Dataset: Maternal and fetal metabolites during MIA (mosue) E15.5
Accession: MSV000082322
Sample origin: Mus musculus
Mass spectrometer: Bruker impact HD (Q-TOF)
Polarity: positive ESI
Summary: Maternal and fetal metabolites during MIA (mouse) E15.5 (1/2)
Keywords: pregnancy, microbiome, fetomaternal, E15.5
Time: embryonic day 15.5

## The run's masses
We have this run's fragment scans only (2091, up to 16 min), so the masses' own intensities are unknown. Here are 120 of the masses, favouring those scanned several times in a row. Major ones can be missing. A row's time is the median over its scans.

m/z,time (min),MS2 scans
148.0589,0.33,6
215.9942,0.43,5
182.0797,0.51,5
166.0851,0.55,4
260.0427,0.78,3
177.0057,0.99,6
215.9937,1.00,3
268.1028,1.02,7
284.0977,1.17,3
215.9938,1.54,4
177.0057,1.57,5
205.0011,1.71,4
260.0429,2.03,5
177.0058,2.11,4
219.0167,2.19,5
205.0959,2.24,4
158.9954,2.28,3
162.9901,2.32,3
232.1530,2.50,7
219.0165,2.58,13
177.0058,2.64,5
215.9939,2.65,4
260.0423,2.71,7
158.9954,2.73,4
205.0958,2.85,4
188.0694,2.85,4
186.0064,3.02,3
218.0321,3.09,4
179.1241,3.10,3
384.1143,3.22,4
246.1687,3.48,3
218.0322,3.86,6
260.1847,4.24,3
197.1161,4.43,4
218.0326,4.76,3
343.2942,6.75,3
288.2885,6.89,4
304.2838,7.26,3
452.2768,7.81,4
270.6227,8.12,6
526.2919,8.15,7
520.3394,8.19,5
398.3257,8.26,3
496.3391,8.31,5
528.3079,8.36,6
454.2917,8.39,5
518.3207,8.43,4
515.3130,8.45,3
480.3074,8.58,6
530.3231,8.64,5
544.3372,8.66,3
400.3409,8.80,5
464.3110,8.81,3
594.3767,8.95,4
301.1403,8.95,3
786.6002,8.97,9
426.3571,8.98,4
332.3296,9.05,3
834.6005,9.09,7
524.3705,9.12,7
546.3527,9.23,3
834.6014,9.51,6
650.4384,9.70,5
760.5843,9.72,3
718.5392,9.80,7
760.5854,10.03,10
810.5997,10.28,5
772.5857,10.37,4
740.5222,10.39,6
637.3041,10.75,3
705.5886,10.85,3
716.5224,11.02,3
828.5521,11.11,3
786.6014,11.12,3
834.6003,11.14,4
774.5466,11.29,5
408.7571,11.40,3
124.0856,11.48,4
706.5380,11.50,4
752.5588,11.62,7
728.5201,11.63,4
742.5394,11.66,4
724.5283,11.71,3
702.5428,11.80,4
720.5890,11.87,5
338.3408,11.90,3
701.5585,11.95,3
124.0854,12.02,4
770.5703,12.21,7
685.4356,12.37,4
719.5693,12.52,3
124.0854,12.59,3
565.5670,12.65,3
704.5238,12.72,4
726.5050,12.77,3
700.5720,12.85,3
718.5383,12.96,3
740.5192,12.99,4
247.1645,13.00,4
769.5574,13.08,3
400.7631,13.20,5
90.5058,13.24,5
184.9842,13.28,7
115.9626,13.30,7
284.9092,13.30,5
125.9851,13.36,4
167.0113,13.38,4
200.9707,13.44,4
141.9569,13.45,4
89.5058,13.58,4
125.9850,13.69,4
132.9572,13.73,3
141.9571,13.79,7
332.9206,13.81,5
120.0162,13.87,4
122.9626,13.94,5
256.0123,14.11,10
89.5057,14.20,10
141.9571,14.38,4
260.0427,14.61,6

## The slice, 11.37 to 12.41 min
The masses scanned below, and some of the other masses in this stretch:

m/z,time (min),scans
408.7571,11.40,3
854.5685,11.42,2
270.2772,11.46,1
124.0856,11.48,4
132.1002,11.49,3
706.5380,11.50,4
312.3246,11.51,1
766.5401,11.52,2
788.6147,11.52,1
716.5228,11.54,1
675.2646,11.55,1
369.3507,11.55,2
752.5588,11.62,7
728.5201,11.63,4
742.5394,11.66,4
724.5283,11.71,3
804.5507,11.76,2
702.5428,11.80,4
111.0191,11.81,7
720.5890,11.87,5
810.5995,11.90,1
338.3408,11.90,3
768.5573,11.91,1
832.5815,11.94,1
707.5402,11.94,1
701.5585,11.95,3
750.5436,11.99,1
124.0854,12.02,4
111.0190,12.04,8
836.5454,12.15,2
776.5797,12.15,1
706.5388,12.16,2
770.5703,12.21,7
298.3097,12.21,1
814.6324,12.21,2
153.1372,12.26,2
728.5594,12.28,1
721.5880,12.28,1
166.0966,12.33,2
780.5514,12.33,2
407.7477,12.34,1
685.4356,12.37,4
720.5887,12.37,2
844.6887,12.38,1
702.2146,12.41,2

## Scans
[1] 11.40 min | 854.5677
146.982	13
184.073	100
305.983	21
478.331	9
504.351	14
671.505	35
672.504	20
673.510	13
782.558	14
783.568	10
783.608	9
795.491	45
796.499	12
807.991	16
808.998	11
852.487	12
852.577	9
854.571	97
A weak lead: PC 42:10, C50H80NO8P, [M+H]+. (p = 0.58).
Peaks:
  m/z 854.571 C50H81NO8P+ (precursor)
  m/z 795.491 C47H72O8P+ (loss of C3H9N)
  m/z 671.505 C45H67O4+
  m/z 146.982 C4H4O4P+

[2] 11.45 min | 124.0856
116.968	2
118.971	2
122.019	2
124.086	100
Ion formula probably C6H10N3+. This scan alone may not settle the call.

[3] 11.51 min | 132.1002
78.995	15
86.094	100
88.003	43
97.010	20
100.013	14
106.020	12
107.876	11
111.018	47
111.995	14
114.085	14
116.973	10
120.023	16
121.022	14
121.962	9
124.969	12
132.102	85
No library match. No formula scored well. Neutral losses: CH2O2 to 86.094.

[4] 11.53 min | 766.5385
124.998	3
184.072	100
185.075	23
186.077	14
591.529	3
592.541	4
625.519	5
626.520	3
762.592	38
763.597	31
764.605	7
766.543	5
Ion formula probably C43H77NO8P+.

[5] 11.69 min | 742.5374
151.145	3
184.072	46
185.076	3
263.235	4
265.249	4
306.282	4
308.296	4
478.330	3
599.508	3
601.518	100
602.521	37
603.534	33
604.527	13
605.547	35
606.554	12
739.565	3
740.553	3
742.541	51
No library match. Formula candidates: C39H78NNaO8P+ 0.18. Neutral losses: C2H8NO4P to 601.518.

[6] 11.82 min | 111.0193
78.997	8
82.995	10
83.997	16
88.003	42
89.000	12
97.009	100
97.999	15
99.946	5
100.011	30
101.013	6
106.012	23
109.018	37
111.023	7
Ion formula probably C2H8O3P+. This scan alone may not settle the call. Some main peaks are unassigned, so the spectrum may be mixed.

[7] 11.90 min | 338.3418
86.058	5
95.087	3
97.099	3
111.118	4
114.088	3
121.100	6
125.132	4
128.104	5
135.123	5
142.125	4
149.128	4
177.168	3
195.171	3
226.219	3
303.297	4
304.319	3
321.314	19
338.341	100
Probably FA 22:1 amide, C22H43NO, as [M+H]+.

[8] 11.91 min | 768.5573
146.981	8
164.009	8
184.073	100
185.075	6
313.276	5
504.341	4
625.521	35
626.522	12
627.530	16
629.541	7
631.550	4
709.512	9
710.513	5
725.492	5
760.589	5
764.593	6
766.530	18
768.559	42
Ion formula probably C43H79NO8P+. (p = 0.75). Class: Glycerophospholipids.
Peaks:
  m/z 710.513 C40H73NO7P+ (loss of C3H6O)
  m/z 709.512 C41H74O7P+ (loss of C2H5NO)
  m/z 627.530 C41H71O4+
  m/z 164.009 C4H7NO4P+

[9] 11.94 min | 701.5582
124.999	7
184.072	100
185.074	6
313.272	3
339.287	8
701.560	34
Fragments are those of a sphingomyelin. Mass fits SM 34:2;O2, C39H77N2O6P, as [M+H]+.
Peaks:
  m/z 701.560 C39H78N2O6P+ (precursor)
  m/z 184.072 C5H15NO4P+

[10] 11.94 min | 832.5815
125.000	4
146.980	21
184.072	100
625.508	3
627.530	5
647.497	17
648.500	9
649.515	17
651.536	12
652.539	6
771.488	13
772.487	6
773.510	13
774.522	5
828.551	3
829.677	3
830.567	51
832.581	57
Ion formula probably C46H84NNaO8P+. (p = 0.75). Class: Glycerophospholipids. This scan alone may not settle the call.
Peaks:
  m/z 832.581 C46H84NNaO8P+ (precursor)
  m/z 773.510 C43H75NaO8P+ (loss of C3H9N)
  m/z 648.500 C37H72NNaO4P+
  m/z 146.980 C2H5NaO4P+

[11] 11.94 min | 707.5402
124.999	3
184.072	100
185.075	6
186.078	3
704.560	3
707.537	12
Probably PC 30:0, C38H76NO8P, as [M+H]+. The selected precursor is its M+1 isotope peak. (p = 0.89)

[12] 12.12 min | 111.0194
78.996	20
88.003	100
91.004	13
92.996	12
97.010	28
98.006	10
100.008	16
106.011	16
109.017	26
Ion formula probably C2H8O3P+. This scan alone may not settle the call. Some main peaks are unassigned, so the spectrum may be mixed.

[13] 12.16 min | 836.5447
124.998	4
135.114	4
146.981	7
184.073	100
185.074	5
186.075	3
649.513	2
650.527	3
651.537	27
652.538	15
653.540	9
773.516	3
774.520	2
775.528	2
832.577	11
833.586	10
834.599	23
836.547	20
Likely formula C46H78NO10P ([M+H]+, ion C46H79NO10P+). (p = 0.97).
Peaks:
  m/z 836.547 C46H79NO10P+ (precursor)
  m/z 652.538 C39H75NO4P+
  m/z 184.073 C5H15NO4P+
  m/z 124.998 C2H6O4P+

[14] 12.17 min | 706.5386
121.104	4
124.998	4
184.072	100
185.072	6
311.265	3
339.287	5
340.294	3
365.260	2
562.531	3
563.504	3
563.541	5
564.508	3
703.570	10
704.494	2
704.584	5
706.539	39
Fragments are those of a phosphatidylcholine. Mass fits PC 30:0, C38H76NO8P, as [M+H]+.
Peaks:
  m/z 706.539 C38H77NO8P+ (precursor)
  m/z 563.541 C37H71O3+
  m/z 339.287 C21H39O3+
  m/z 184.072 C5H15NO4P+

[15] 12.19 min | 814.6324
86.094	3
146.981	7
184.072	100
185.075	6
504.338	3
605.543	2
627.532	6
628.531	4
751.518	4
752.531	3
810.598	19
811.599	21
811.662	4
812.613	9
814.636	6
Likely formula C46H88NO8P ([M+H]+, ion C46H89NO8P+). This scan alone may not settle the call. (p = 0.92).
Peaks:
  m/z 184.072 C5H15NO4P+

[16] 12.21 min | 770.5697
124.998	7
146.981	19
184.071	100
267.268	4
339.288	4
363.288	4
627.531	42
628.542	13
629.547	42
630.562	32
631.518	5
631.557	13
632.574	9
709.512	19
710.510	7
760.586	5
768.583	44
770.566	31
Ion formula probably C43H81NO8P+. (p = 0.82).
Peaks:
  m/z 770.566 C43H81NO8P+ (precursor)
  m/z 710.510 C40H73NO7P+ (loss of C3H8O)
  m/z 709.512 C41H74O7P+ (loss of C2H7NO)
  m/z 631.518 C40H72O3P+
  m/z 629.547 C41H73O4+
  m/z 627.531 C41H71O4+
  m/z 363.288 C23H39O3+
  m/z 339.288 C21H39O3+
  m/z 184.071 C5H15NO4P+
  m/z 124.998 C2H6O4P+

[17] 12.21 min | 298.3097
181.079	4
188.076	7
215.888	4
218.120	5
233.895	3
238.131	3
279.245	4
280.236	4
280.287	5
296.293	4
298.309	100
Ion formula probably C19H40NO+.

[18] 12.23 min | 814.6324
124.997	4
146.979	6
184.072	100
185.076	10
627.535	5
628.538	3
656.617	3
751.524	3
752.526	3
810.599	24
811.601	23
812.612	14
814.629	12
Likely formula C46H88NO8P ([M+H]+, ion C46H89NO8P+). (p = 0.98). Class: Glycerophospholipids.
Peaks:
  m/z 814.629 C46H89NO8P+ (precursor)
  m/z 184.072 C5H15NO4P+

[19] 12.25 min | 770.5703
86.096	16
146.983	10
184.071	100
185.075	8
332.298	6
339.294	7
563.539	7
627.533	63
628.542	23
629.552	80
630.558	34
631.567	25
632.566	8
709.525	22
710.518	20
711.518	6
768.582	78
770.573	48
Ion formula probably C43H81NO8P+. (p = 0.87).
Peaks:
  m/z 770.573 C43H81NO8P+ (precursor)
  m/z 631.567 C41H75O4+
  m/z 627.533 C41H71O4+
  m/z 184.071 C5H15NO4P+
  m/z 146.983 C4H4O4P+
  m/z 86.096 C5H12N+

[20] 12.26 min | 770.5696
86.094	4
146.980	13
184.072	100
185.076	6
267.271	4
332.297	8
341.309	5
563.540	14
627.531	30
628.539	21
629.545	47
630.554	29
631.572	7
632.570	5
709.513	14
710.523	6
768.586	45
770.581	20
Ion formula probably C43H81NO8P+. This scan alone may not settle the call. (p = 0.88).
Peaks:
  m/z 709.513 C41H74O7P+ (loss of C2H7NO)
  m/z 630.554 C37H77NO4P+
  m/z 629.545 C41H73O4+
  m/z 628.539 C37H75NO4P+
  m/z 627.531 C41H71O4+
  m/z 184.072 C5H15NO4P+

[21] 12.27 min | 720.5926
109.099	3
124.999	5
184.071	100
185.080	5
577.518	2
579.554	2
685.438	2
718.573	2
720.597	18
Level 3: PC O-32:0 | C40H82NO7P | [M+H]+.
Peaks:
  m/z 185.080 C9H13O4+
  m/z 184.071 C5H15NO4P+
  m/z 124.999 C2H6O4P+

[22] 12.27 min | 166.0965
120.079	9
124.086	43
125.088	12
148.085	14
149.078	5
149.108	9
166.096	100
Likely formula C8H11N3O ([M+H]+, ion C8H12N3O+). (p = 0.86).
Chance of each structure for C8H11N3O [M+H]+:
  N-(2,4-diaminophenyl)acetamide, CC(=O)Nc1ccc(N)cc1N (0.05)
  CC(=O)Nc1nc(N)ccc1C (in silico) (0.03)
  CC(=O)Nc1ccc(C)c(N)n1 (in silico) (0.03)
  CC(=O)Nc1cc(C)cc(N)n1 (in silico) (0.03)
  other (0.86)
Peaks:
  m/z 166.096 C8H12N3O+ (precursor)
  m/z 148.085 C8H10N3+ (loss of H2O)
  m/z 124.086 C6H10N3+ (loss of C2H2O)

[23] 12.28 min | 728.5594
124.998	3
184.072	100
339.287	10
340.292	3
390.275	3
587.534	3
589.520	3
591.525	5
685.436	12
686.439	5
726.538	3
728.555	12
Composition C41H79NO7P+; not identified further. (p = 0.98).
Peaks:
  m/z 728.555 C41H79NO7P+ (precursor)
  m/z 339.287 C21H39O3+
  m/z 184.072 C5H15NO4P+

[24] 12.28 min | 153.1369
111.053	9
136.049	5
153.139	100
Ion formula probably C9H17N2+. This scan alone may not settle the call.

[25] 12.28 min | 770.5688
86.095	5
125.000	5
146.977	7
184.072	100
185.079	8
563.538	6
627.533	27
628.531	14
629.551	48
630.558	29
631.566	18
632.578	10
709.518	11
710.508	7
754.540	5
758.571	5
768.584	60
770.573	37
Composition C43H81NO8P+; not identified further. (p = 0.90).
Peaks:
  m/z 710.508 C40H73NO7P+ (loss of C3H8O)
  m/z 631.566 C41H75O4+
  m/z 629.551 C41H73O4+
  m/z 627.533 C41H71O4+
  m/z 563.538 C37H71O3+
  m/z 185.079 C9H13O4+
  m/z 184.072 C5H15NO4P+
  m/z 125.000 C2H6O4P+
  m/z 86.095 C5H12N+

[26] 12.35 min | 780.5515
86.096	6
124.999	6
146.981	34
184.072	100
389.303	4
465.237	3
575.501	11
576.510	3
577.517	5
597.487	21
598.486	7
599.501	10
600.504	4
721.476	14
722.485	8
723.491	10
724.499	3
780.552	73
Ion formula probably C42H80NNaO8P+. (p = 0.62). Class: Glycerophospholipids.
Peaks:
  m/z 780.552 C42H80NNaO8P+ (precursor)
  m/z 723.491 C39H73NaO8P+ (loss of C3H7N)
  m/z 721.476 C39H71NaO8P+ (loss of C3H9N)
  m/z 598.486 C33H70NNaO4P+
  m/z 597.487 C39H65O4+
  m/z 146.981 C2H5NaO4P+
  m/z 86.096 C5H12N+

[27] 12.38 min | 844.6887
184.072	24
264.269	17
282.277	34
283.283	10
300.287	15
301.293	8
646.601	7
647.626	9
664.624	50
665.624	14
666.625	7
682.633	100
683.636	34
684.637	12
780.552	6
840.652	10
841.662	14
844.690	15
Composition C48H94NO10+; not identified further. (p = 0.91).
Peaks:
  m/z 844.690 C48H94NO10+ (precursor)
  m/z 682.633 C42H84NO5+
  m/z 665.624 C46H81O2+
  m/z 664.624 C42H82NO4+
  m/z 647.626 C43H83O3+
  m/z 300.287 C18H38NO2+
  m/z 282.277 C18H36NO+

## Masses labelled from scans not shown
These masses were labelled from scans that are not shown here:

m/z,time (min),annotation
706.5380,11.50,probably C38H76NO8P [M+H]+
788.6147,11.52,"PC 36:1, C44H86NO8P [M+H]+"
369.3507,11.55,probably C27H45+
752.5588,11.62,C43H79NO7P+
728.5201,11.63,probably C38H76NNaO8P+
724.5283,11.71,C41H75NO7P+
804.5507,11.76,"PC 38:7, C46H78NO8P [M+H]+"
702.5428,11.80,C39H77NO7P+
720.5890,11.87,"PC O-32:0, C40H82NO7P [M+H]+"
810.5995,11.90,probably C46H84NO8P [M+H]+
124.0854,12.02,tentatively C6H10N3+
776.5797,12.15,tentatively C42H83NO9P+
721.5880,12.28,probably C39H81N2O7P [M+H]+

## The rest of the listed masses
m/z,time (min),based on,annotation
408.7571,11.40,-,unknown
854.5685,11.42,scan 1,"tentatively PC 42:10, C50H80NO8P [M+H]+"
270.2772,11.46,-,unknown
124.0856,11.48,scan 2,tentatively C6H10N3+
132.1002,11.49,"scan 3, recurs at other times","unknown (perhaps background, or a peak's tail)"
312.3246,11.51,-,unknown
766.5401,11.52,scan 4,tentatively C43H77NO8P+
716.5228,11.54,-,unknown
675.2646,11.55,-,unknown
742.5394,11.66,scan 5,unknown
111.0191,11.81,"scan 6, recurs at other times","tentatively C2H8O3P+ (the spectrum may be mixed) (perhaps background, or a peak's tail)"
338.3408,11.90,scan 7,"likely FA 22:1 amide, C22H43NO [M+H]+, usually a lab contaminant"
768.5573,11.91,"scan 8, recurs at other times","tentatively C43H79NO8P+ (perhaps background, or a peak's tail)"
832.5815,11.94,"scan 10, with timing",probably [M+Na]+ of the molecule that gives 810.5995 (C46H84NO8P)
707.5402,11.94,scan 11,perhaps an isotope peak of C38H77NO8P+
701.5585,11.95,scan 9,"SM 34:2;O2, C39H77N2O6P [M+H]+"
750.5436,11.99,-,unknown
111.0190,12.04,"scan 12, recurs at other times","tentatively C2H8O3P+ (the spectrum may be mixed) (perhaps background, or a peak's tail)"
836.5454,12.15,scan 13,probably C46H78NO10P [M+H]+
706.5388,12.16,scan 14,"PC 30:0, C38H76NO8P [M+H]+"
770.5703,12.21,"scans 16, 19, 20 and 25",tentatively C43H81NO8P+
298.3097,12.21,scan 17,tentatively C19H40NO+
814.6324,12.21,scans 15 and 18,probably C46H88NO8P [M+H]+
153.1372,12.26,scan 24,tentatively C9H17N2+
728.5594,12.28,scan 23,C41H79NO7P+
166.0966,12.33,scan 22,probably C8H11N3O [M+H]+
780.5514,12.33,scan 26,tentatively C42H80NNaO8P+
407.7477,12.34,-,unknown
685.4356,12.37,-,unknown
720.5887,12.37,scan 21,"PC O-32:0, C40H82NO7P [M+H]+"
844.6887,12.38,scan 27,C48H94NO10+
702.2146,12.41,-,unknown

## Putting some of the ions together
- At 11.90 min, 2 masses probably come from one molecule, C46H84NO8P: 810.5995 [M+H]+ and 832.5815 [M+Na]+.